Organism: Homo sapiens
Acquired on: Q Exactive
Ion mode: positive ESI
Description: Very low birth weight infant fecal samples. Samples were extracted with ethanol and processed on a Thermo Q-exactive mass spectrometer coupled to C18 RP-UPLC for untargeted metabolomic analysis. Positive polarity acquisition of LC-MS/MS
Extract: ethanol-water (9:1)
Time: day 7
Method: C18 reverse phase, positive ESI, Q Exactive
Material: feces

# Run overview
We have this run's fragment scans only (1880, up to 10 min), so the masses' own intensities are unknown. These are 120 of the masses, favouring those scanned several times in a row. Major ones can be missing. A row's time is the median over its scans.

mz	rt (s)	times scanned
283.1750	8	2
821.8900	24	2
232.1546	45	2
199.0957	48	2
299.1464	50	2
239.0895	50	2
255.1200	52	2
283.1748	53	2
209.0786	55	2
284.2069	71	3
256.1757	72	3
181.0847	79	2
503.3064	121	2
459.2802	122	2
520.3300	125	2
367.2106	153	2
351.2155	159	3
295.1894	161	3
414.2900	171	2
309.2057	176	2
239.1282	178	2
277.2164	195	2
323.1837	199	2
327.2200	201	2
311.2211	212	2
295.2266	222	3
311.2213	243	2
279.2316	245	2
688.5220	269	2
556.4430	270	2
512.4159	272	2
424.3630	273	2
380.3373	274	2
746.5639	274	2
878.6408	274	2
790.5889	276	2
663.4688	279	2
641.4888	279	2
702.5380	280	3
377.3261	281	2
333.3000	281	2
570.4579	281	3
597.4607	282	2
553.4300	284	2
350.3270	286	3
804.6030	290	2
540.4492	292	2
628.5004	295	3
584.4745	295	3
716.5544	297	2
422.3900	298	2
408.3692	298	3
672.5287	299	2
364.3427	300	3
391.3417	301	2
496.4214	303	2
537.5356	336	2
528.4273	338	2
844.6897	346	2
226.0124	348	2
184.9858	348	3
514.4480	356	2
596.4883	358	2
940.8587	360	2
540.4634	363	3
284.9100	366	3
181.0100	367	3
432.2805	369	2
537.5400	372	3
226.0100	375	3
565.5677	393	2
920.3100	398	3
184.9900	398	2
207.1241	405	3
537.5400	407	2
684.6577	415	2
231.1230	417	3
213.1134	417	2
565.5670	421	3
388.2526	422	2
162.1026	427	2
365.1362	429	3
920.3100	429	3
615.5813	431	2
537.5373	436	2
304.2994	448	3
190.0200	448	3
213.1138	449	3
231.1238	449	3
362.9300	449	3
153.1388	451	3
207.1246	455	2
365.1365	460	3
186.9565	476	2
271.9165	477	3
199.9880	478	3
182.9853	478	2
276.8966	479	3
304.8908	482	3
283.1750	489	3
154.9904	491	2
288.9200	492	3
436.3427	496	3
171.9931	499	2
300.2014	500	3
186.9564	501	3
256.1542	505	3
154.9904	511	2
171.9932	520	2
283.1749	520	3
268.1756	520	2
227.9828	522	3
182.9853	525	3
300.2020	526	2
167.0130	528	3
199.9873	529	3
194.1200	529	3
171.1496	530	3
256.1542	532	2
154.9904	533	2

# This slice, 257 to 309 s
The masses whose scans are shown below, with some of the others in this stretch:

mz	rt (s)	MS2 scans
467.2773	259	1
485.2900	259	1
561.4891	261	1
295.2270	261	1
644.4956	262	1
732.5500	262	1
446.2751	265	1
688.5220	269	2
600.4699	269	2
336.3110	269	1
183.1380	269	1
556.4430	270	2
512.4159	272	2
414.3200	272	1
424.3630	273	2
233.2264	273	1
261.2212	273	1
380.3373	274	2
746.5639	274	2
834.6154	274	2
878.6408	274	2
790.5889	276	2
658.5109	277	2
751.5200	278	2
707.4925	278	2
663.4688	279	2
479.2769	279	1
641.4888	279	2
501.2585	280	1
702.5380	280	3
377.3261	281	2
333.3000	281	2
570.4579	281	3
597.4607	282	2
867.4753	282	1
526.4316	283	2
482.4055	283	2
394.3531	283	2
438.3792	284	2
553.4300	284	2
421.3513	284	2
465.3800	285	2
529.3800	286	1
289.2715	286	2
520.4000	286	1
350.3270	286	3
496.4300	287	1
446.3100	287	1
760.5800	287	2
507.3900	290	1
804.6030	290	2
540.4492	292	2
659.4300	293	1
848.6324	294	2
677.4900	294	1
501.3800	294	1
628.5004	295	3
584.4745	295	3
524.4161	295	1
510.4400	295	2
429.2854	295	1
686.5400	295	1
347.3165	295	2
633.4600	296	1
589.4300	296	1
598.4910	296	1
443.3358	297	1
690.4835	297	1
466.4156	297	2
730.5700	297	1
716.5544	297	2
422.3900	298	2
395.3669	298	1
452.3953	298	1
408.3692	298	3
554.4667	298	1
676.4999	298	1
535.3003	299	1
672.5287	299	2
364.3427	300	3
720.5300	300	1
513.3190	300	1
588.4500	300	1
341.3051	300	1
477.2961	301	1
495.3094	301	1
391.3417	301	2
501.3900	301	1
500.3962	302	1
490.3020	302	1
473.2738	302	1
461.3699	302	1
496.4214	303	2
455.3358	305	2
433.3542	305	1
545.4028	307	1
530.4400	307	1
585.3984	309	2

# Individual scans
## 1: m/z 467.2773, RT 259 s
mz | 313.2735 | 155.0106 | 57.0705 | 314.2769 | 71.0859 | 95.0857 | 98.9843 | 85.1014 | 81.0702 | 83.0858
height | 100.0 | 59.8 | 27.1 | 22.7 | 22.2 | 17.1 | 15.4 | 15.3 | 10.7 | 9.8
Best ion formula, uncertain: C22H44O8P+. Class: Glycerophospholipids.
Peak formulas, by exact mass:
  57.0705 C4H9+
  71.0859 C5H11+
  81.0702 C6H9+
  83.0858 C6H11+
  85.1014 C6H13+
  95.0857 C7H11+
  98.9843 H4O4P+
  155.0106 C3H8O5P+
  313.2735 C19H37O3+

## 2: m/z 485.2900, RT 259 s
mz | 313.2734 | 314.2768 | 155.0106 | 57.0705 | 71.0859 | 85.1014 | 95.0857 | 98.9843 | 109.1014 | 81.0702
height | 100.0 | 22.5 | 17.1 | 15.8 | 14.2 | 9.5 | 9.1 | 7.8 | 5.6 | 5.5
Level 3: C22H45O9P | [M+H]+ | LPG 16:0 or isomer. The spectrum gives chain length, not branching or attachment site. (lysophosphatidylglycerol).
Peak formulas, by exact mass:
  109.1014 C8H13+
  155.0106 C3H8O5P+
  313.2734 C19H37O3+

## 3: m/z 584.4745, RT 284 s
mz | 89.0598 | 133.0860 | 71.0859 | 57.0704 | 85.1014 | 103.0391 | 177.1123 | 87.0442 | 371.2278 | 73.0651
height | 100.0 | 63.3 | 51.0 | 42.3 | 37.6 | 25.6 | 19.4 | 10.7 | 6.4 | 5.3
[M+NH4]+ of C30H62O9; a weak lead is CCCCCCCCCCCCCCOCCOCCOCCOCCOCCOCCOCCOCCO or something close to it. Class: Organooxygen compounds.
Peak formulas, by exact mass:
  57.0704 C4H9+
  71.0859 C5H11+
  73.0651 C4H9O+
  85.1014 C6H13+
  87.0442 C4H7O2+
  89.0598 C4H9O2+
  103.0391 C4H7O3+
  133.0860 C6H13O3+
  177.1123 C8H17O4+
  371.2278 C16H35O9+

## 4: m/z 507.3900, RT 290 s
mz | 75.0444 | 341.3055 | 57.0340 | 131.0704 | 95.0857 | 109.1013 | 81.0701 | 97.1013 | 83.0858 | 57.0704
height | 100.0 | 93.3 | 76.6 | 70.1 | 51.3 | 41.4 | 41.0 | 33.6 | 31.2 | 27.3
[M+H]+ of C27H54O8; a weak lead is CCCCCCCCCCCCCCCCCC(=O)OCC(O)COCC(O)COCC(O)CO or something close to it. Class: Glycerolipids.
Possible structures for C27H54O8 [M+H]+ (probability):
  27% CCCCCCCCCCCCCCCCCC(=O)OCC(O)COCC(O)COCC(O)CO
  13% CC(C)CCCCCCCCCCCCCCC(=O)OCC(O)COCC(O)COCC(O)CO
  5% 1,3-bis(2,3-dihydroxypropoxy)propan-2-yl octadecanoate, CCCCCCCCCCCCCCCCCC(=O)OC(COCC(O)CO)COCC(O)CO
  55% not listed
Peak formulas, by exact mass:
  57.0340 C3H5O+
  57.0704 C4H9+
  75.0444 C3H7O2+
  81.0701 C6H9+
  83.0858 C6H11+
  95.0857 C7H11+
  97.1013 C7H13+
  109.1013 C8H13+
  131.0704 C6H11O3+
  341.3055 C21H41O3+

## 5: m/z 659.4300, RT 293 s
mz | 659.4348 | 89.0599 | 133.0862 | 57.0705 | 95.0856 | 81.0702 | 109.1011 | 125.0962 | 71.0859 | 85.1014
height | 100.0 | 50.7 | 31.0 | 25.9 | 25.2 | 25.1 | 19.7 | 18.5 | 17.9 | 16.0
Best ion formula, uncertain: C42H59O6+.
Possible structures for C42H58O6 [M+H]+ (probability):
  26% Fucoxanthin, CC(=O)OC1CC(C)(C)C(=C=CC(C)=CC=CC(C)=CC=CC=C(C)C=CC=C(C)C(=O)CC23OC2(C)CC(O)CC3(C)C)C(C)(O)C1
  74% not listed
Peak formulas, by exact mass:
  57.0705 C4H9+
  71.0859 C5H11+
  81.0702 C6H9+
  85.1014 C6H13+
  95.0856 C7H11+
  109.1011 C8H13+
  125.0962 C8H13O+
  659.4348 precursor

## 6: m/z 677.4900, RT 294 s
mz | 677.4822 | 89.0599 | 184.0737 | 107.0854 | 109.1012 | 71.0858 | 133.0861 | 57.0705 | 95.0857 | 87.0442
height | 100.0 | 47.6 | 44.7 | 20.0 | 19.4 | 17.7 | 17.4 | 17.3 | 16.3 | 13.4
Low-mass fragments fit 109.1012 C8H13+, 107.0854 C8H11+, 95.0857 C7H11+, 89.0599 C4H9O2+, 87.0442 C4H7O2+, 71.0858 C5H11+, 57.0705 C4H9+. Formula: undetermined. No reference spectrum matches.

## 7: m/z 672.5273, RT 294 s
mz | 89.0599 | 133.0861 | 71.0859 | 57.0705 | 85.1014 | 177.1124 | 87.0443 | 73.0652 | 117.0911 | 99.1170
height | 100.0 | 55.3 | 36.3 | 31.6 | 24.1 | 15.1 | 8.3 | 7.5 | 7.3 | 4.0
[M+NH4]+ of C34H70O11; a weak lead is CCCCCCCCCCCCCCOCCOCCOCCOCCOCCOCCOCCOCCOCCOCCO or something close to it. Class: Organooxygen compounds.
Peak formulas, by exact mass:
  57.0705 C4H9+
  71.0859 C5H11+
  73.0652 C4H9O+
  85.1014 C6H13+
  87.0443 C4H7O2+
  89.0599 C4H9O2+
  99.1170 C7H15+
  117.0911 C6H13O2+
  133.0861 C6H13O3+
  177.1124 C8H17O4+

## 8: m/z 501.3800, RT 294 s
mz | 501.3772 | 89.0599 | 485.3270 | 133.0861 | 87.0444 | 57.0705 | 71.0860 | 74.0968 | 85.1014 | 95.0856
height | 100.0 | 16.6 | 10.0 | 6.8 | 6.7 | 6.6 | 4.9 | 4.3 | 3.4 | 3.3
Best ion formula, uncertain: C26H54NaO7+. Another ion of the same compound would help confirm this.
Peak formulas, by exact mass:
  57.0705 C4H9+
  71.0860 C5H11+
  85.1014 C6H13+
  87.0444 C4H7O2+
  95.0856 C7H11+
  501.3772 precursor

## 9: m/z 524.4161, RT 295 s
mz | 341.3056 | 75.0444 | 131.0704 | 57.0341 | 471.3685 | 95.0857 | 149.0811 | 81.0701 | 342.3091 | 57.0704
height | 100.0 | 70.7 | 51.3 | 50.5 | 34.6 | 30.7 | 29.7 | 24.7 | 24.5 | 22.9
Appears at about the same time as scan 4, and together they fit one molecule, C27H54O8, as [M+H]+ there and [M+NH4]+ here. That would make the ion C27H58NO8+.
Possible structures for C27H54O8 [M+NH4]+ (probability):
  43% CCCCCCCCCCCCCCCCCC(=O)OCC(O)COCC(O)COCC(O)CO
  4% CC(C)CCCCCCCCCCCCCCC(=O)OCC(O)COCC(O)COCC(O)CO
  3% 1,3-bis(2,3-dihydroxypropoxy)propan-2-yl octadecanoate, CCCCCCCCCCCCCCCCCC(=O)OC(COCC(O)CO)COCC(O)CO
  50% not listed
Peak formulas, by exact mass:
  57.0341 C3H5O+
  57.0704 C4H9+
  75.0444 C3H7O2+
  81.0701 C6H9+
  95.0857 C7H11+
  131.0704 C6H11O3+
  149.0811 C6H13O4+
  471.3685 C27H51O6+

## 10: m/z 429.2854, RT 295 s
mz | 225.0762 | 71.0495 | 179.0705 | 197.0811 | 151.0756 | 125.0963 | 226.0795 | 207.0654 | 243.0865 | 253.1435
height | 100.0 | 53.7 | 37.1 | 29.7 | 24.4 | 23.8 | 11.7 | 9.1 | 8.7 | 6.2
Ion C23H41O7+, likely [M+H]+ of C23H40O7; structure open.
Peak formulas, by exact mass:
  71.0495 C4H7O+
  125.0963 C8H13O+
  151.0756 C9H11O2+
  179.0705 C10H11O3+
  197.0811 C10H13O4+
  207.0654 C11H11O4+
  225.0762 C11H13O5+
  243.0865 C11H15O6+
  253.1435 C14H21O4+

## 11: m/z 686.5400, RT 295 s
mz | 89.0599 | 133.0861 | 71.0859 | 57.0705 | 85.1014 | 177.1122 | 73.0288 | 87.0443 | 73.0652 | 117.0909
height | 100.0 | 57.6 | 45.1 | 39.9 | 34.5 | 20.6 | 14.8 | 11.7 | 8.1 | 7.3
[M+NH4]+ of C35H72O11; a weak lead is CCCCCCCCCCCCCCCOCCOCCOCCOCCOCCOCCOCCOCCOCCOCCO or something close to it. Class: Organooxygen compounds.
Possible structures for C35H72O11 [M+NH4]+ (probability):
  40% CCCCCCCCCCCCCCCOCCOCCOCCOCCOCCOCCOCCOCCOCCOCCO
  60% not listed
Peak formulas, by exact mass:
  57.0705 C4H9+
  71.0859 C5H11+
  73.0288 C3H5O2+
  73.0652 C4H9O+
  85.1014 C6H13+
  87.0443 C4H7O2+
  89.0599 C4H9O2+
  117.0909 C6H13O2+
  133.0861 C6H13O3+
  177.1122 C8H17O4+

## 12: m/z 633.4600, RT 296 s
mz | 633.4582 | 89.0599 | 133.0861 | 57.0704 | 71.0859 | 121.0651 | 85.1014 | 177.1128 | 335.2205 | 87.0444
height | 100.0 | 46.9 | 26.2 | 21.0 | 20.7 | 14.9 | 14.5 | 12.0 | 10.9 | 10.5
Best ion formula, uncertain: C34H65O10+. Another ion of the same compound would help confirm this.
Peak formulas, by exact mass:
  57.0704 C4H9+
  71.0859 C5H11+
  85.1014 C6H13+
  87.0444 C4H7O2+
  121.0651 C8H9O+
  335.2205 C20H31O4+
  633.4582 precursor

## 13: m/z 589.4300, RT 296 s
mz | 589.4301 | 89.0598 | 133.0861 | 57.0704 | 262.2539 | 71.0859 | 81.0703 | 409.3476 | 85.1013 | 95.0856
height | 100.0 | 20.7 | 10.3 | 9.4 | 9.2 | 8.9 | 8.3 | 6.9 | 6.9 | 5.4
Elutes with scan 3, and together they fit one molecule, C30H62O9, as [M+NH4]+ there and [M+Na]+ here. From this scan alone: Low-mass fragments fit 95.0856 C7H11+, 89.0598 C4H9O2+, 85.1013 C6H13+, 81.0703 C6H9+, 71.0859 C5H11+, 57.0704 C4H9+. Formula: undetermined. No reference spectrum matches.

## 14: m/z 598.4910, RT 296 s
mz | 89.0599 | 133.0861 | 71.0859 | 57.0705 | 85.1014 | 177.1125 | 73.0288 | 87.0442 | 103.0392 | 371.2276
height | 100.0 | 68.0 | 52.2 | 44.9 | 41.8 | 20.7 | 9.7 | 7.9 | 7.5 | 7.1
[M+NH4]+ of C31H64O9; a weak lead is CCCCCCCCCCCCCCCOCCOCCOCCOCCOCCOCCOCCOCCO or something close to it. Class: Organooxygen compounds.
Peak formulas, by exact mass:
  57.0705 C4H9+
  71.0859 C5H11+
  73.0288 C3H5O2+
  85.1014 C6H13+
  87.0442 C4H7O2+
  103.0392 C4H7O3+
  371.2276 C16H35O9+

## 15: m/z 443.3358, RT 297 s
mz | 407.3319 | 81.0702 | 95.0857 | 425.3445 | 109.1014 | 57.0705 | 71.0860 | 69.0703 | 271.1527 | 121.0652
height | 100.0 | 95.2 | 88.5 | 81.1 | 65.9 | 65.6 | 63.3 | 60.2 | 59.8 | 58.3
Low-mass fragments fit 109.1014 C8H13+, 95.0857 C7H11+, 81.0702 C6H9+, 71.0860 C5H11+, 69.0703 C5H9+, 57.0705 C4H9+. Formula: undetermined. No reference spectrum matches.

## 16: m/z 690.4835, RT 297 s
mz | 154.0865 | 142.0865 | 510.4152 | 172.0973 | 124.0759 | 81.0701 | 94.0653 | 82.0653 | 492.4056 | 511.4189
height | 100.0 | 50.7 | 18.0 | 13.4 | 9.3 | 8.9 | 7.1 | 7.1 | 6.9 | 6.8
Low-mass fragments fit 94.0653 C6H8N+, 82.0653 C5H8N+, 81.0701 C6H9+. Formula: undetermined. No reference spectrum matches.

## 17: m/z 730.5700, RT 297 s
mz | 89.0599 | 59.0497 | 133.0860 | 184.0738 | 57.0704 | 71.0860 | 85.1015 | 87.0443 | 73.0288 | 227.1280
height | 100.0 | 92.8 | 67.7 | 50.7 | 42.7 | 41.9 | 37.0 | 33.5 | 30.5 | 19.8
Low-mass fragments fit 89.0599 C4H9O2+, 87.0443 C4H7O2+, 85.1015 C6H13+, 73.0288 C3H5O2+, 71.0860 C5H11+, 59.0497 C3H7O+, 57.0704 C4H9+. Formula: undetermined. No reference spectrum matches.

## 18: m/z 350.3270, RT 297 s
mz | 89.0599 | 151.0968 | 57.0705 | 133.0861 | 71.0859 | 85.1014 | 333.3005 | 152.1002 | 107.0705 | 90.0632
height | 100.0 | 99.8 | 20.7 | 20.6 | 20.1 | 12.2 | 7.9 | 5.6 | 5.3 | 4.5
[M+NH4]+ of C19H40O4; a weak lead is 2-[2-(2-tridecoxyethoxy)ethoxy]ethanol, CCCCCCCCCCCCCOCCOCCOCCO or something close to it. Class: Organooxygen compounds.
Peak formulas, by exact mass:
  57.0705 C4H9+
  71.0859 C5H11+
  85.1014 C6H13+
  107.0705 C4H11O3+
  151.0968 C6H15O4+
  333.3005 C19H41O4+

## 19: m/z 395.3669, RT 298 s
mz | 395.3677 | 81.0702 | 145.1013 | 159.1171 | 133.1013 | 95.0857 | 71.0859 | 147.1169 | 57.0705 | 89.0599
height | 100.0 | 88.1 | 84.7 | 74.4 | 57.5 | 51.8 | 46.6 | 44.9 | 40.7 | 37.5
Ion C29H47+, likely [M+H-2H2O]+ of C29H50O2; structure open. Class: Steroids and steroid derivatives.
Peak formulas, by exact mass:
  57.0705 C4H9+
  71.0859 C5H11+
  81.0702 C6H9+
  95.0857 C7H11+
  133.1013 C10H13+
  145.1013 C11H13+
  147.1169 C11H15+
  159.1171 C12H15+
  395.3677 precursor

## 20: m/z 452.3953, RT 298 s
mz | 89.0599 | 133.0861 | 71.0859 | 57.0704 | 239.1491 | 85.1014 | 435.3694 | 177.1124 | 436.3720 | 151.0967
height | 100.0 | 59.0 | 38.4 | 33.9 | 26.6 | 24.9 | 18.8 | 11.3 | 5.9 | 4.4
[M+NH4]+ of C24H50O6; a weak lead is CCCCCCCCCCCCCCOCCOCCOCCOCCOCCO or something close to it. Class: Organooxygen compounds.
Peak formulas, by exact mass:
  57.0704 C4H9+
  71.0859 C5H11+
  85.1014 C6H13+
  151.0967 C6H15O4+
  239.1491 C10H23O6+
  435.3694 C24H51O6+

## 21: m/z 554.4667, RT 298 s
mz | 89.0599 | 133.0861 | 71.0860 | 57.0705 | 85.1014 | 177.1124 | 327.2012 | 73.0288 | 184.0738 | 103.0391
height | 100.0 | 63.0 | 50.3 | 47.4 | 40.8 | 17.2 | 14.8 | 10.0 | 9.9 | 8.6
[M+NH4]+ of C29H60O8; a weak lead is CCCCCCCCCCCCCCCOCCOCCOCCOCCOCCOCCOCCO or something close to it. Class: Organooxygen compounds.
Peak formulas, by exact mass:
  57.0705 C4H9+
  71.0860 C5H11+
  73.0288 C3H5O2+
  85.1014 C6H13+
  103.0391 C4H7O3+
  327.2012 C14H31O8+

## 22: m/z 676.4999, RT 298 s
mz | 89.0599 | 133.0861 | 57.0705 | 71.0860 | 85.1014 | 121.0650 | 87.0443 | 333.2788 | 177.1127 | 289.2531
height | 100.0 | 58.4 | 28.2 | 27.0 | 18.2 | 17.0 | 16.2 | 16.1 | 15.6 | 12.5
[M+NH4]+ of C36H66O10; a weak lead is CCCCCCCCCCCCc1ccc(OCCOCCOCCOCCOCCOCCOCCOCCOCCO)cc1 or something close to it. Class: Phenol ethers.
Possible structures for C36H66O10 [M+NH4]+ (probability):
  31% CCCCCCCCCCCCc1ccc(OCCOCCOCCOCCOCCOCCOCCOCCOCCO)cc1
  69% not listed
Peak formulas, by exact mass:
  57.0705 C4H9+
  71.0860 C5H11+
  85.1014 C6H13+
  87.0443 C4H7O2+
  121.0650 C8H9O+
  289.2531 C20H33O+
  333.2788 C22H37O2+

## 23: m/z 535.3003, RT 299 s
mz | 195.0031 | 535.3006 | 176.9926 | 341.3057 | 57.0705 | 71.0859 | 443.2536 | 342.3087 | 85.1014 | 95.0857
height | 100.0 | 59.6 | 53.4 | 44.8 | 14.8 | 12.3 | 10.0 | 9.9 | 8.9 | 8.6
Probably LPG 18:0, C24H49O9P, as [M+Na]+.
Peak formulas, by exact mass:
  57.0705 C4H9+
  71.0859 C5H11+
  85.1014 C6H13+
  95.0857 C7H11+
  176.9926 C3H7NaO5P+
  195.0031 C3H9NaO6P+
  341.3057 C21H41O3+
  535.3006 precursor

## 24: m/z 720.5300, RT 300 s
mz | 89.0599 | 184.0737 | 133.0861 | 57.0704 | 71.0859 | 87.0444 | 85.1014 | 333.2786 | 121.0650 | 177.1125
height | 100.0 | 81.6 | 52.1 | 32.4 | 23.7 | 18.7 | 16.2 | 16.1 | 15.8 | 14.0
Low-mass fragments fit 89.0599 C4H9O2+, 87.0444 C4H7O2+, 85.1014 C6H13+, 71.0859 C5H11+, 57.0704 C4H9+. Formula: undetermined. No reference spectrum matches.

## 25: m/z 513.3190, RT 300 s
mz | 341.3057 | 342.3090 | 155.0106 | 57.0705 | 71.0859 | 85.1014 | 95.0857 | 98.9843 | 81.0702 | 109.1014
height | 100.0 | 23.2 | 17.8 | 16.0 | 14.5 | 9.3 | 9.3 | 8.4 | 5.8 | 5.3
Elutes with scan 23, and together they fit one molecule, C24H49O9P, as [M+Na]+ there and [M+H]+ here. Probably LPG 18:0, C24H49O9P, as [M+H]+.
Peak formulas, by exact mass:
  57.0705 C4H9+
  71.0859 C5H11+
  81.0702 C6H9+
  85.1014 C6H13+
  95.0857 C7H11+
  98.9843 H4O4P+
  109.1014 C8H13+
  155.0106 C3H8O5P+
  341.3057 C21H41O3+

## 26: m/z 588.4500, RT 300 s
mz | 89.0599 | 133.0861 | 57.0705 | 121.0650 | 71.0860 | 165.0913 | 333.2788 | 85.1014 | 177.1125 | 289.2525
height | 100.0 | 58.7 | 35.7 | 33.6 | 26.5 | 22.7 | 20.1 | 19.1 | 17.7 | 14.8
[M+NH4]+ of C32H58O8; a weak lead is CCCCCCCCCCCCc1ccc(OCCOCCOCCOCCOCCOCCOCCO)cc1 or something close to it.
Possible structures for C32H58O8 [M+NH4]+ (probability):
  9% CCCCCCCCCCCCc1ccc(OCCOCCOCCOCCOCCOCCOCCO)cc1
  3% CCCCCCCCCCC(C)c1ccc(OCCOCCOCCOCCOCCOCCOCCO)cc1 (in silico)
  88% not listed
Peak formulas, by exact mass:
  57.0705 C4H9+
  71.0860 C5H11+
  85.1014 C6H13+
  121.0650 C8H9O+
  165.0913 C10H13O2+
  289.2525 C20H33O+

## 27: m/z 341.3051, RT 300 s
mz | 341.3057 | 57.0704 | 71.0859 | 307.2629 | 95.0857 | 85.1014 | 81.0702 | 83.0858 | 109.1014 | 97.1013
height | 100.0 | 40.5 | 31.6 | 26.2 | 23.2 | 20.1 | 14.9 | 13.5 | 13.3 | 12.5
Probably MG 18:0, C21H42O4, as [M+H-H2O]+.
Peak formulas, by exact mass:
  57.0704 C4H9+
  71.0859 C5H11+
  81.0702 C6H9+
  83.0858 C6H11+
  85.1014 C6H13+
  95.0857 C7H11+
  97.1013 C7H13+
  109.1014 C8H13+
  307.2629 C20H35O2+
  341.3057 precursor

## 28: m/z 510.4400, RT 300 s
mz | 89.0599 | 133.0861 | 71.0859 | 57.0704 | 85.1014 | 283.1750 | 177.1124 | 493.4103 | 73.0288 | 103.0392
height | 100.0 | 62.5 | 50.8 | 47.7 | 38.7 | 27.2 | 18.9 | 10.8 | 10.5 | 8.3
[M+NH4]+ of C27H56O7; a weak lead is CCCCCCCCCCCCCCCOCCOCCOCCOCCOCCOCCO or something close to it. Class: Organooxygen compounds.
Peak formulas, by exact mass:
  57.0704 C4H9+
  71.0859 C5H11+
  73.0288 C3H5O2+
  85.1014 C6H13+
  103.0392 C4H7O3+
  283.1750 C12H27O7+
  493.4103 C27H57O7+

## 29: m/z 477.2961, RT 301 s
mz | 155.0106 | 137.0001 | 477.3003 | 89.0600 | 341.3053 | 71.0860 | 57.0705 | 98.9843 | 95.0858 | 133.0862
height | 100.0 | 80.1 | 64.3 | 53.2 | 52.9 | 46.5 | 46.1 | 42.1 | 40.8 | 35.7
Comes out with scan 23, and the two masses fit one molecule, C24H49O9P, as [M+Na]+ there and [M+H-2H2O]+ here. From this scan alone: Low-mass fragments fit 95.0858 C7H11+, 89.0600 C4H9O2+, 71.0860 C5H11+, 57.0705 C4H9+. Formula candidates: C24H46O7P+ 0.14. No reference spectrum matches. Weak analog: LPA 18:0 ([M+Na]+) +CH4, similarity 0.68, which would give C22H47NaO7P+.

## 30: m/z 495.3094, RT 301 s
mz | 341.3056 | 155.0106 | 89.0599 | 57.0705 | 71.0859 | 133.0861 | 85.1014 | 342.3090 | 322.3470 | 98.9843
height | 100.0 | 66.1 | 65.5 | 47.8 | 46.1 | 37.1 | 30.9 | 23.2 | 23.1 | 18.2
Best ion formula, uncertain: C29H44NaO5+. Another ion of the same compound would help confirm this.
Peak formulas, by exact mass:
  57.0705 C4H9+
  71.0859 C5H11+
  85.1014 C6H13+
  341.3056 C21H41O3+

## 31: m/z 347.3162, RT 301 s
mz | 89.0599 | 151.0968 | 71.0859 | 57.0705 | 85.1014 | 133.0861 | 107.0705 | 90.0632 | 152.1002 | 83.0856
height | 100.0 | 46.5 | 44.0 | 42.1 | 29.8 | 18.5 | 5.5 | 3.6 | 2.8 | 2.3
Likely 2-[2-(2-tetradecoxyethoxy)ethoxy]ethanol, CCCCCCCCCCCCCCOCCOCCOCCO or a close isomer (C20H42O4, [M+H]+). Class: Organooxygen compounds.
Peak formulas, by exact mass:
  57.0705 C4H9+
  71.0859 C5H11+
  85.1014 C6H13+
  107.0705 C4H11O3+
  151.0968 C6H15O4+

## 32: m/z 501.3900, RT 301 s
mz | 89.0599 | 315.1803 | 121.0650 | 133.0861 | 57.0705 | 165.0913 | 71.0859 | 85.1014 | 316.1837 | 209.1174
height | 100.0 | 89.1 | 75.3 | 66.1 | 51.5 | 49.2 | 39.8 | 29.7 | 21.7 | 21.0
Low-mass fragments fit 89.0599 C4H9O2+, 85.1014 C6H13+, 71.0859 C5H11+, 57.0705 C4H9+. Formula candidates: C27H53N2O6+ 0.28. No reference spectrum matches.

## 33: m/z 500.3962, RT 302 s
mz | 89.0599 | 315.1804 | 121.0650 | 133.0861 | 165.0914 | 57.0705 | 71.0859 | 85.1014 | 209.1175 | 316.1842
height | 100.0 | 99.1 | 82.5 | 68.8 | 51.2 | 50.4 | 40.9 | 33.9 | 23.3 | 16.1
[M+NH4]+ of C28H50O6; a weak lead is CCCCCCCCCCCCc1ccc(OCCOCCOCCOCCOCCO)cc1 or something close to it. Class: Benzene and substituted derivatives.
Possible structures for C28H50O6 [M+NH4]+ (probability):
  17% CCCCCCCCCCCCc1ccc(OCCOCCOCCOCCOCCO)cc1
  5% CCCCCCCCCC(C)(C)c1ccc(OCCOCCOCCOCCOCCO)cc1 (in silico)
  78% not listed
Peak formulas, by exact mass:
  57.0705 C4H9+
  71.0859 C5H11+
  85.1014 C6H13+
  121.0650 C8H9O+
  165.0914 C10H13O2+
  209.1175 C12H17O3+
  315.1804 C16H27O6+

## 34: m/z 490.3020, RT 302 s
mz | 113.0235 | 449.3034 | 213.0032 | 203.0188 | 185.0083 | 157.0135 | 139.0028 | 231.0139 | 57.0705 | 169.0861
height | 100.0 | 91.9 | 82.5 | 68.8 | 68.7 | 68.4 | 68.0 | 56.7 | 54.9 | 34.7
Ion C24H44NO9+, likely [M+NH4]+ of C24H40O9; structure open. Class: Carboxylic acids and derivatives. This scan alone may not settle the call.
Peak formulas, by exact mass:
  57.0705 C4H9+
  113.0235 C5H5O3+
  157.0135 C6H5O5+
  169.0861 C9H13O3+
  185.0083 C7H5O6+
  203.0188 C7H7O7+
  213.0032 C8H5O7+
  231.0139 C8H7O8+

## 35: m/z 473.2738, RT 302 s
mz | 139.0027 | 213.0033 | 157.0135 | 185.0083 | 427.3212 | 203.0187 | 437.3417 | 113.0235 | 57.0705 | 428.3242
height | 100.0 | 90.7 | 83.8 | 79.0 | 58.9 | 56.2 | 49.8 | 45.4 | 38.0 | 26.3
Comes out with scan 34, and together they fit one molecule, C24H40O9, as [M+NH4]+ there and [M+H]+ here. So this ion is probably C24H41O9+.
Peak formulas, by exact mass:
  57.0705 C4H9+
  113.0235 C5H5O3+
  157.0135 C6H5O5+
  185.0083 C7H5O6+
  203.0187 C7H7O7+
  213.0033 C8H5O7+

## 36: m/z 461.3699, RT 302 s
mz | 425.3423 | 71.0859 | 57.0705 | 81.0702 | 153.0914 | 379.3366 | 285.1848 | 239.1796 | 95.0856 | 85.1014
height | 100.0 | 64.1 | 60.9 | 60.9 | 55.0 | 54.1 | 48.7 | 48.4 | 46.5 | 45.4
Low-mass fragments fit 95.0856 C7H11+, 85.1014 C6H13+, 81.0702 C6H9+, 71.0859 C5H11+, 57.0705 C4H9+. Formula: undetermined. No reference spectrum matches.

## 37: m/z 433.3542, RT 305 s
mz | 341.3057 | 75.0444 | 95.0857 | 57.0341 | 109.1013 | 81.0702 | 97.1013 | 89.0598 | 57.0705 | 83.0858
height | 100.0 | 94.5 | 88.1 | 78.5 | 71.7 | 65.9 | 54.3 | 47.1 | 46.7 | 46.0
[M+H]+ of C24H48O6; a weak lead is 3-(2,3-Dihydroxypropoxy)-2-hydroxypropyl stearate, CCCCCCCCCCCCCCCCCC(=O)OCC(O)COCC(O)CO or something close to it. Class: Glycerolipids.
Peak formulas, by exact mass:
  57.0341 C3H5O+
  57.0705 C4H9+
  75.0444 C3H7O2+
  81.0702 C6H9+
  83.0858 C6H11+
  95.0857 C7H11+
  97.1013 C7H13+
  109.1013 C8H13+
  341.3057 C21H41O3+

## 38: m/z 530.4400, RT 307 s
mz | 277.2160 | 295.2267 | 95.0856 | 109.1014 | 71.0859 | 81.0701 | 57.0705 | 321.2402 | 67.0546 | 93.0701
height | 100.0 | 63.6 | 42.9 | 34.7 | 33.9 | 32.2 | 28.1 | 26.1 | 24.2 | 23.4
Low-mass fragments fit 109.1014 C8H13+, 95.0856 C7H11+, 93.0701 C7H9+, 81.0701 C6H9+, 71.0859 C5H11+, 67.0546 C5H7+, 57.0705 C4H9+. Formula candidates: C30H60NO6+ 0.28. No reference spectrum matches.

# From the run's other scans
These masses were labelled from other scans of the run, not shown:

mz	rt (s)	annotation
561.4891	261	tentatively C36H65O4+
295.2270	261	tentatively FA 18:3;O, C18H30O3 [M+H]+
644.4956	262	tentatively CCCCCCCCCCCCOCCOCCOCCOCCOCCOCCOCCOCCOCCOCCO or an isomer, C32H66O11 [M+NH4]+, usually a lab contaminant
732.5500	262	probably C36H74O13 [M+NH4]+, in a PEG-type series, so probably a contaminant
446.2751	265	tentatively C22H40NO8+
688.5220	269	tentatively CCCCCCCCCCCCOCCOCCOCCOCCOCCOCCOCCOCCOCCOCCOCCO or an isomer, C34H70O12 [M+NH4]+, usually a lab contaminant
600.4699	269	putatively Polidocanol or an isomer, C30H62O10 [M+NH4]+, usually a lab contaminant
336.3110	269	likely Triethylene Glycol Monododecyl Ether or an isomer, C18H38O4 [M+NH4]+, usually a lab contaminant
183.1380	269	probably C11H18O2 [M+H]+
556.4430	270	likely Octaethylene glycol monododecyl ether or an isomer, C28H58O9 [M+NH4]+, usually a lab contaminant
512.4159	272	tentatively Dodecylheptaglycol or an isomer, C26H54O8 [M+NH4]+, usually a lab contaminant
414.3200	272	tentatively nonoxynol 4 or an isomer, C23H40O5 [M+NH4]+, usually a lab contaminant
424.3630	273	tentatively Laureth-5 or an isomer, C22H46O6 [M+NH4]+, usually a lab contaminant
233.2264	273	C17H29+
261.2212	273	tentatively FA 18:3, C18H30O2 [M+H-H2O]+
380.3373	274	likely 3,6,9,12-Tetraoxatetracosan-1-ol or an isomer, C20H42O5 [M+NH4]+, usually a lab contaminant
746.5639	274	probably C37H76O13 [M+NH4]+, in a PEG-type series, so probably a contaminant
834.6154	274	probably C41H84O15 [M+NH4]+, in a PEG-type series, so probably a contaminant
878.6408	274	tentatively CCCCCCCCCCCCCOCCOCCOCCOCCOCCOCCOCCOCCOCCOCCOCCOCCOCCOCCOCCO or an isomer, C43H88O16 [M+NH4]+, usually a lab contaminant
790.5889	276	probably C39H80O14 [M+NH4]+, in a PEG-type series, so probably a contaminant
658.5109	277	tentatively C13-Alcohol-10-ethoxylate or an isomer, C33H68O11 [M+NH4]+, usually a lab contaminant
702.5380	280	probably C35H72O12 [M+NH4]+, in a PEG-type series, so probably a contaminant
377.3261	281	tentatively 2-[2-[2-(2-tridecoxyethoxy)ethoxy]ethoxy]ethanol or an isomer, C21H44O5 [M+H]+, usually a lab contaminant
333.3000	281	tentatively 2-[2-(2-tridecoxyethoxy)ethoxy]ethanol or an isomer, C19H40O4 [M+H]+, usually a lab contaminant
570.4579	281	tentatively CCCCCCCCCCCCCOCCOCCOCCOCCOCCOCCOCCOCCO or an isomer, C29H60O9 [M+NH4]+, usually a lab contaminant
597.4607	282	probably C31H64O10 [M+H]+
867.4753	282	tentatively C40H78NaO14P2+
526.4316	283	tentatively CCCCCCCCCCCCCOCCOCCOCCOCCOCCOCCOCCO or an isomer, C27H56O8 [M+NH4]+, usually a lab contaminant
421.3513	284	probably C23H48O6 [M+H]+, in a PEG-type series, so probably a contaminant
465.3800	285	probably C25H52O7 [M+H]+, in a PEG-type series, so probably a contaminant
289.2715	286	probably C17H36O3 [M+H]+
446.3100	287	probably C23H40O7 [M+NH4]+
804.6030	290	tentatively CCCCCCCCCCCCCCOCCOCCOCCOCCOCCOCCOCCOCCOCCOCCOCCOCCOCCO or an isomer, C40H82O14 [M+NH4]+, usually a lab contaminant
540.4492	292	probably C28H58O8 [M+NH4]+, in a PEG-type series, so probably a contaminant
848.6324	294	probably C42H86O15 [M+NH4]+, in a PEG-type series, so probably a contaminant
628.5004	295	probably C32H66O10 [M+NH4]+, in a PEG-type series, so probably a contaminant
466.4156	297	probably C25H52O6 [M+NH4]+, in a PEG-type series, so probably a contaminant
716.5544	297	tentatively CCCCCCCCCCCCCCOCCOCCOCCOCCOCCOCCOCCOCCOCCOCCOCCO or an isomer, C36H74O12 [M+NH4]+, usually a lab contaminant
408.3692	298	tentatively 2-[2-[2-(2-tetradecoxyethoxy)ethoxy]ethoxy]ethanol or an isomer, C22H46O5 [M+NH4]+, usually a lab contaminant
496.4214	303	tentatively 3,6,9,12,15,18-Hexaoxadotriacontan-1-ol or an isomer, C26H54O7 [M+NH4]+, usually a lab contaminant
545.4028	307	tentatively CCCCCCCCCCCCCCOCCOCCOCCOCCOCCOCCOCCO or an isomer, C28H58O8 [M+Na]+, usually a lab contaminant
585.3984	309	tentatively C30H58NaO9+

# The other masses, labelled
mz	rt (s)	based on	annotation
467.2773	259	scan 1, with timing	probably [M+H-H2O]+ of the molecule that gives 485.2900 (tentatively LPG 16:0 or an isomer)
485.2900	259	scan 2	tentatively LPG 16:0 or an isomer, C22H45O9P [M+H]+
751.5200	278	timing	probably [M+Na]+ of the molecule that gives 746.5639 (C37H76O13), in a PEG-type series, so probably a contaminant
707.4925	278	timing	probably [M+Na]+ of the molecule that gives 702.5380 (C35H72O12), in a PEG-type series, so probably a contaminant
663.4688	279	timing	probably [M+Na]+ of the molecule that gives 658.5109 (tentatively C13-Alcohol-10-ethoxylate or an isomer), usually a lab contaminant
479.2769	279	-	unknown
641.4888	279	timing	probably [M+H]+ of the molecule that gives 658.5109 (tentatively C13-Alcohol-10-ethoxylate or an isomer), usually a lab contaminant
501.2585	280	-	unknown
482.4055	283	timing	probably [M+NH4]+ of the molecule that gives 465.3800 (C25H52O7), in a PEG-type series, so probably a contaminant
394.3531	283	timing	probably [M+NH4]+ of the molecule that gives 377.3261 (C21H44O5), usually a lab contaminant
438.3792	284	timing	probably [M+NH4]+ of the molecule that gives 421.3513 (C23H48O6), in a PEG-type series, so probably a contaminant
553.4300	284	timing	probably [M+H]+ of the molecule that gives 570.4579 (tentatively CCCCCCCCCCCCCOCCOCCOCCOCCOCCOCCOCCOCCO or an isomer), usually a lab contaminant
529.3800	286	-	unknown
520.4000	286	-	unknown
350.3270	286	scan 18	tentatively 2-[2-(2-tridecoxyethoxy)ethoxy]ethanol or an isomer, C19H40O4 [M+NH4]+, usually a lab contaminant
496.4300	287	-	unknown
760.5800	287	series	likely an ethoxylated polymer, one of a series with steps of C2H4O
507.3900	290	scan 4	tentatively CCCCCCCCCCCCCCCCCC(=O)OCC(O)COCC(O)COCC(O)CO or an isomer, C27H54O8 [M+H]+, usually a lab contaminant
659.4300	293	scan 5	tentatively C42H59O6+
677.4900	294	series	likely an ethoxylated polymer, one of a series with steps of C2H4O
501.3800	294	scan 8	tentatively C26H54NaO7+, in a PEG-type series, so probably a contaminant
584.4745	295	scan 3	tentatively CCCCCCCCCCCCCCOCCOCCOCCOCCOCCOCCOCCOCCO or an isomer, C30H62O9 [M+NH4]+, usually a lab contaminant
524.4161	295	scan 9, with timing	probably [M+NH4]+ of the molecule that gives 507.3900 (tentatively CCCCCCCCCCCCCCCCCC(=O)OCC(O)COCC(O)COCC(O)CO or an isomer), usually a lab contaminant
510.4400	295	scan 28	tentatively CCCCCCCCCCCCCCCOCCOCCOCCOCCOCCOCCO or an isomer, C27H56O7 [M+NH4]+, usually a lab contaminant
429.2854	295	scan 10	probably C23H40O7 [M+H]+
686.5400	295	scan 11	tentatively CCCCCCCCCCCCCCCOCCOCCOCCOCCOCCOCCOCCOCCOCCOCCO or an isomer, C35H72O11 [M+NH4]+, usually a lab contaminant
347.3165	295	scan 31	likely 2-[2-(2-tetradecoxyethoxy)ethoxy]ethanol or an isomer, C20H42O4 [M+H]+, usually a lab contaminant
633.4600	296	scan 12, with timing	tentatively C34H65O10+, though it may just be [M+Na]+ of the molecule that gives 628.5004 (C32H66O10)
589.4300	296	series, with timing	probably [M+Na]+ of the molecule that gives 584.4745 (tentatively CCCCCCCCCCCCCCOCCOCCOCCOCCOCCOCCOCCOCCO or an isomer), usually a lab contaminant
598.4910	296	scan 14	tentatively CCCCCCCCCCCCCCCOCCOCCOCCOCCOCCOCCOCCOCCO or an isomer, C31H64O9 [M+NH4]+, usually a lab contaminant
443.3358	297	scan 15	unknown
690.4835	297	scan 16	unknown
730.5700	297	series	likely an ethoxylated polymer, one of a series with steps of C2H4O
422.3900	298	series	likely an ethoxylated polymer, one of a series with steps of C2H4O
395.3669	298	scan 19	probably C29H50O2 [M+H-2H2O]+
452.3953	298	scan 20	tentatively CCCCCCCCCCCCCCOCCOCCOCCOCCOCCO or an isomer, C24H50O6 [M+NH4]+, usually a lab contaminant
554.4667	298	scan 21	tentatively CCCCCCCCCCCCCCCOCCOCCOCCOCCOCCOCCOCCO or an isomer, C29H60O8 [M+NH4]+, usually a lab contaminant
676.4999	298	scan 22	tentatively CCCCCCCCCCCCc1ccc(OCCOCCOCCOCCOCCOCCOCCOCCOCCO)cc1 or an isomer, C36H66O10 [M+NH4]+, usually a lab contaminant
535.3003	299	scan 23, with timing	probably [M+Na]+ of the molecule that gives 513.3190 (likely LPG 18:0)
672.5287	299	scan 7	tentatively CCCCCCCCCCCCCCOCCOCCOCCOCCOCCOCCOCCOCCOCCOCCO or an isomer, C34H70O11 [M+NH4]+, usually a lab contaminant
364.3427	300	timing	probably [M+NH4]+ of the molecule that gives 347.3165 (likely 2-[2-(2-tetradecoxyethoxy)ethoxy]ethanol or an isomer), usually a lab contaminant
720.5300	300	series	likely an ethoxylated polymer, one of a series with steps of C2H4O
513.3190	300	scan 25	likely LPG 18:0, C24H49O9P [M+H]+
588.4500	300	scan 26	tentatively CCCCCCCCCCCCc1ccc(OCCOCCOCCOCCOCCOCCOCCO)cc1 or an isomer, C32H58O8 [M+NH4]+, usually a lab contaminant
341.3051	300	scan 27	likely MG 18:0, C21H42O4 [M+H-H2O]+
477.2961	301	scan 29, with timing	probably [M+H-2H2O]+ of the molecule that gives 513.3190 (likely LPG 18:0)
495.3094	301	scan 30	tentatively C29H44NaO5+
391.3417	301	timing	probably [M+H]+ of the molecule that gives 408.3692 (C22H46O5), usually a lab contaminant
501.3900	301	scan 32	unknown
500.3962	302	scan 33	tentatively CCCCCCCCCCCCc1ccc(OCCOCCOCCOCCOCCO)cc1 or an isomer, C28H50O6 [M+NH4]+, usually a lab contaminant
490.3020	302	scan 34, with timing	probably [M+NH4]+ of the molecule that gives 473.2738 (C24H40O9)
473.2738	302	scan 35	probably C24H40O9 [M+H]+
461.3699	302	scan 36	unknown
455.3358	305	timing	probably [M+Na]+ of the molecule that gives 433.3542 (C24H48O6), usually a lab contaminant
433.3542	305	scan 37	tentatively 3-(2,3-Dihydroxypropoxy)-2-hydroxypropyl stearate or an isomer, C24H48O6 [M+H]+, usually a lab contaminant
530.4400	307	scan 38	unknown

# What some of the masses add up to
- At 259 s, 2 masses probably come from one molecule, tentatively LPG 16:0 or an isomer (C22H45O9P): 485.2900 [M+H]+ and 467.2773 [M+H-H2O]+.
- At 274 s, 2 masses probably come from one molecule, C37H76O13, in a PEG-type series, so probably a contaminant: 746.5639 [M+NH4]+ and 751.5200 [M+Na]+.
- At 277 s, 3 masses probably come from one molecule, tentatively C13-Alcohol-10-ethoxylate or an isomer (C33H68O11), usually a lab contaminant: 658.5109 [M+NH4]+, 641.4888 [M+H]+ and 663.4688 [M+Na]+.
- At 280 s, 2 masses probably come from one molecule, C35H72O12, in a PEG-type series, so probably a contaminant: 702.5380 [M+NH4]+ and 707.4925 [M+Na]+.
- At 281 s, 2 masses probably come from one molecule, tentatively 2-[2-[2-(2-tridecoxyethoxy)ethoxy]ethoxy]ethanol or an isomer (C21H44O5), usually a lab contaminant: 377.3261 [M+H]+ and 394.3531 [M+NH4]+.
- At 281 s, 2 masses probably come from one molecule, tentatively CCCCCCCCCCCCCOCCOCCOCCOCCOCCOCCOCCOCCO or an isomer (C29H60O9), usually a lab contaminant: 570.4579 [M+NH4]+ and 553.4300 [M+H]+.
- At 284 s, 2 masses probably come from one molecule, C23H48O6, in a PEG-type series, so probably a contaminant: 421.3513 [M+H]+ and 438.3792 [M+NH4]+.
- At 285 s, 2 masses probably come from one molecule, C25H52O7, in a PEG-type series, so probably a contaminant: 465.3800 [M+H]+ and 482.4055 [M+NH4]+.
- At 290 s, 2 masses probably come from one molecule, tentatively CCCCCCCCCCCCCCCCCC(=O)OCC(O)COCC(O)COCC(O)CO or an isomer (C27H54O8), usually a lab contaminant: 507.3900 [M+H]+ and 524.4161 [M+NH4]+.
- At 295 s, 2 masses probably come from one molecule, tentatively CCCCCCCCCCCCCCOCCOCCOCCOCCOCCOCCOCCOCCO or an isomer (C30H62O9), usually a lab contaminant: 584.4745 [M+NH4]+ and 589.4300 [M+Na]+.
- At 295 s, 2 masses probably come from one molecule, likely 2-[2-(2-tetradecoxyethoxy)ethoxy]ethanol or an isomer (C20H42O4), usually a lab contaminant: 347.3165 [M+H]+ and 364.3427 [M+NH4]+.
- At 298 s, 2 masses probably come from one molecule, tentatively 2-[2-[2-(2-tetradecoxyethoxy)ethoxy]ethoxy]ethanol or an isomer (C22H46O5), usually a lab contaminant: 408.3692 [M+NH4]+ and 391.3417 [M+H]+.
- At 300 s, 3 masses probably come from one molecule, likely LPG 18:0 (C24H49O9P): 513.3190 [M+H]+, 535.3003 [M+Na]+ and 477.2961 [M+H-2H2O]+.
- At 302 s, 2 masses probably come from one molecule, C24H40O9: 473.2738 [M+H]+ and 490.3020 [M+NH4]+.
- At 305 s, 2 masses probably come from one molecule, tentatively 3-(2,3-Dihydroxypropoxy)-2-hydroxypropyl stearate or an isomer (C24H48O6), usually a lab contaminant: 433.3542 [M+H]+ and 455.3358 [M+Na]+.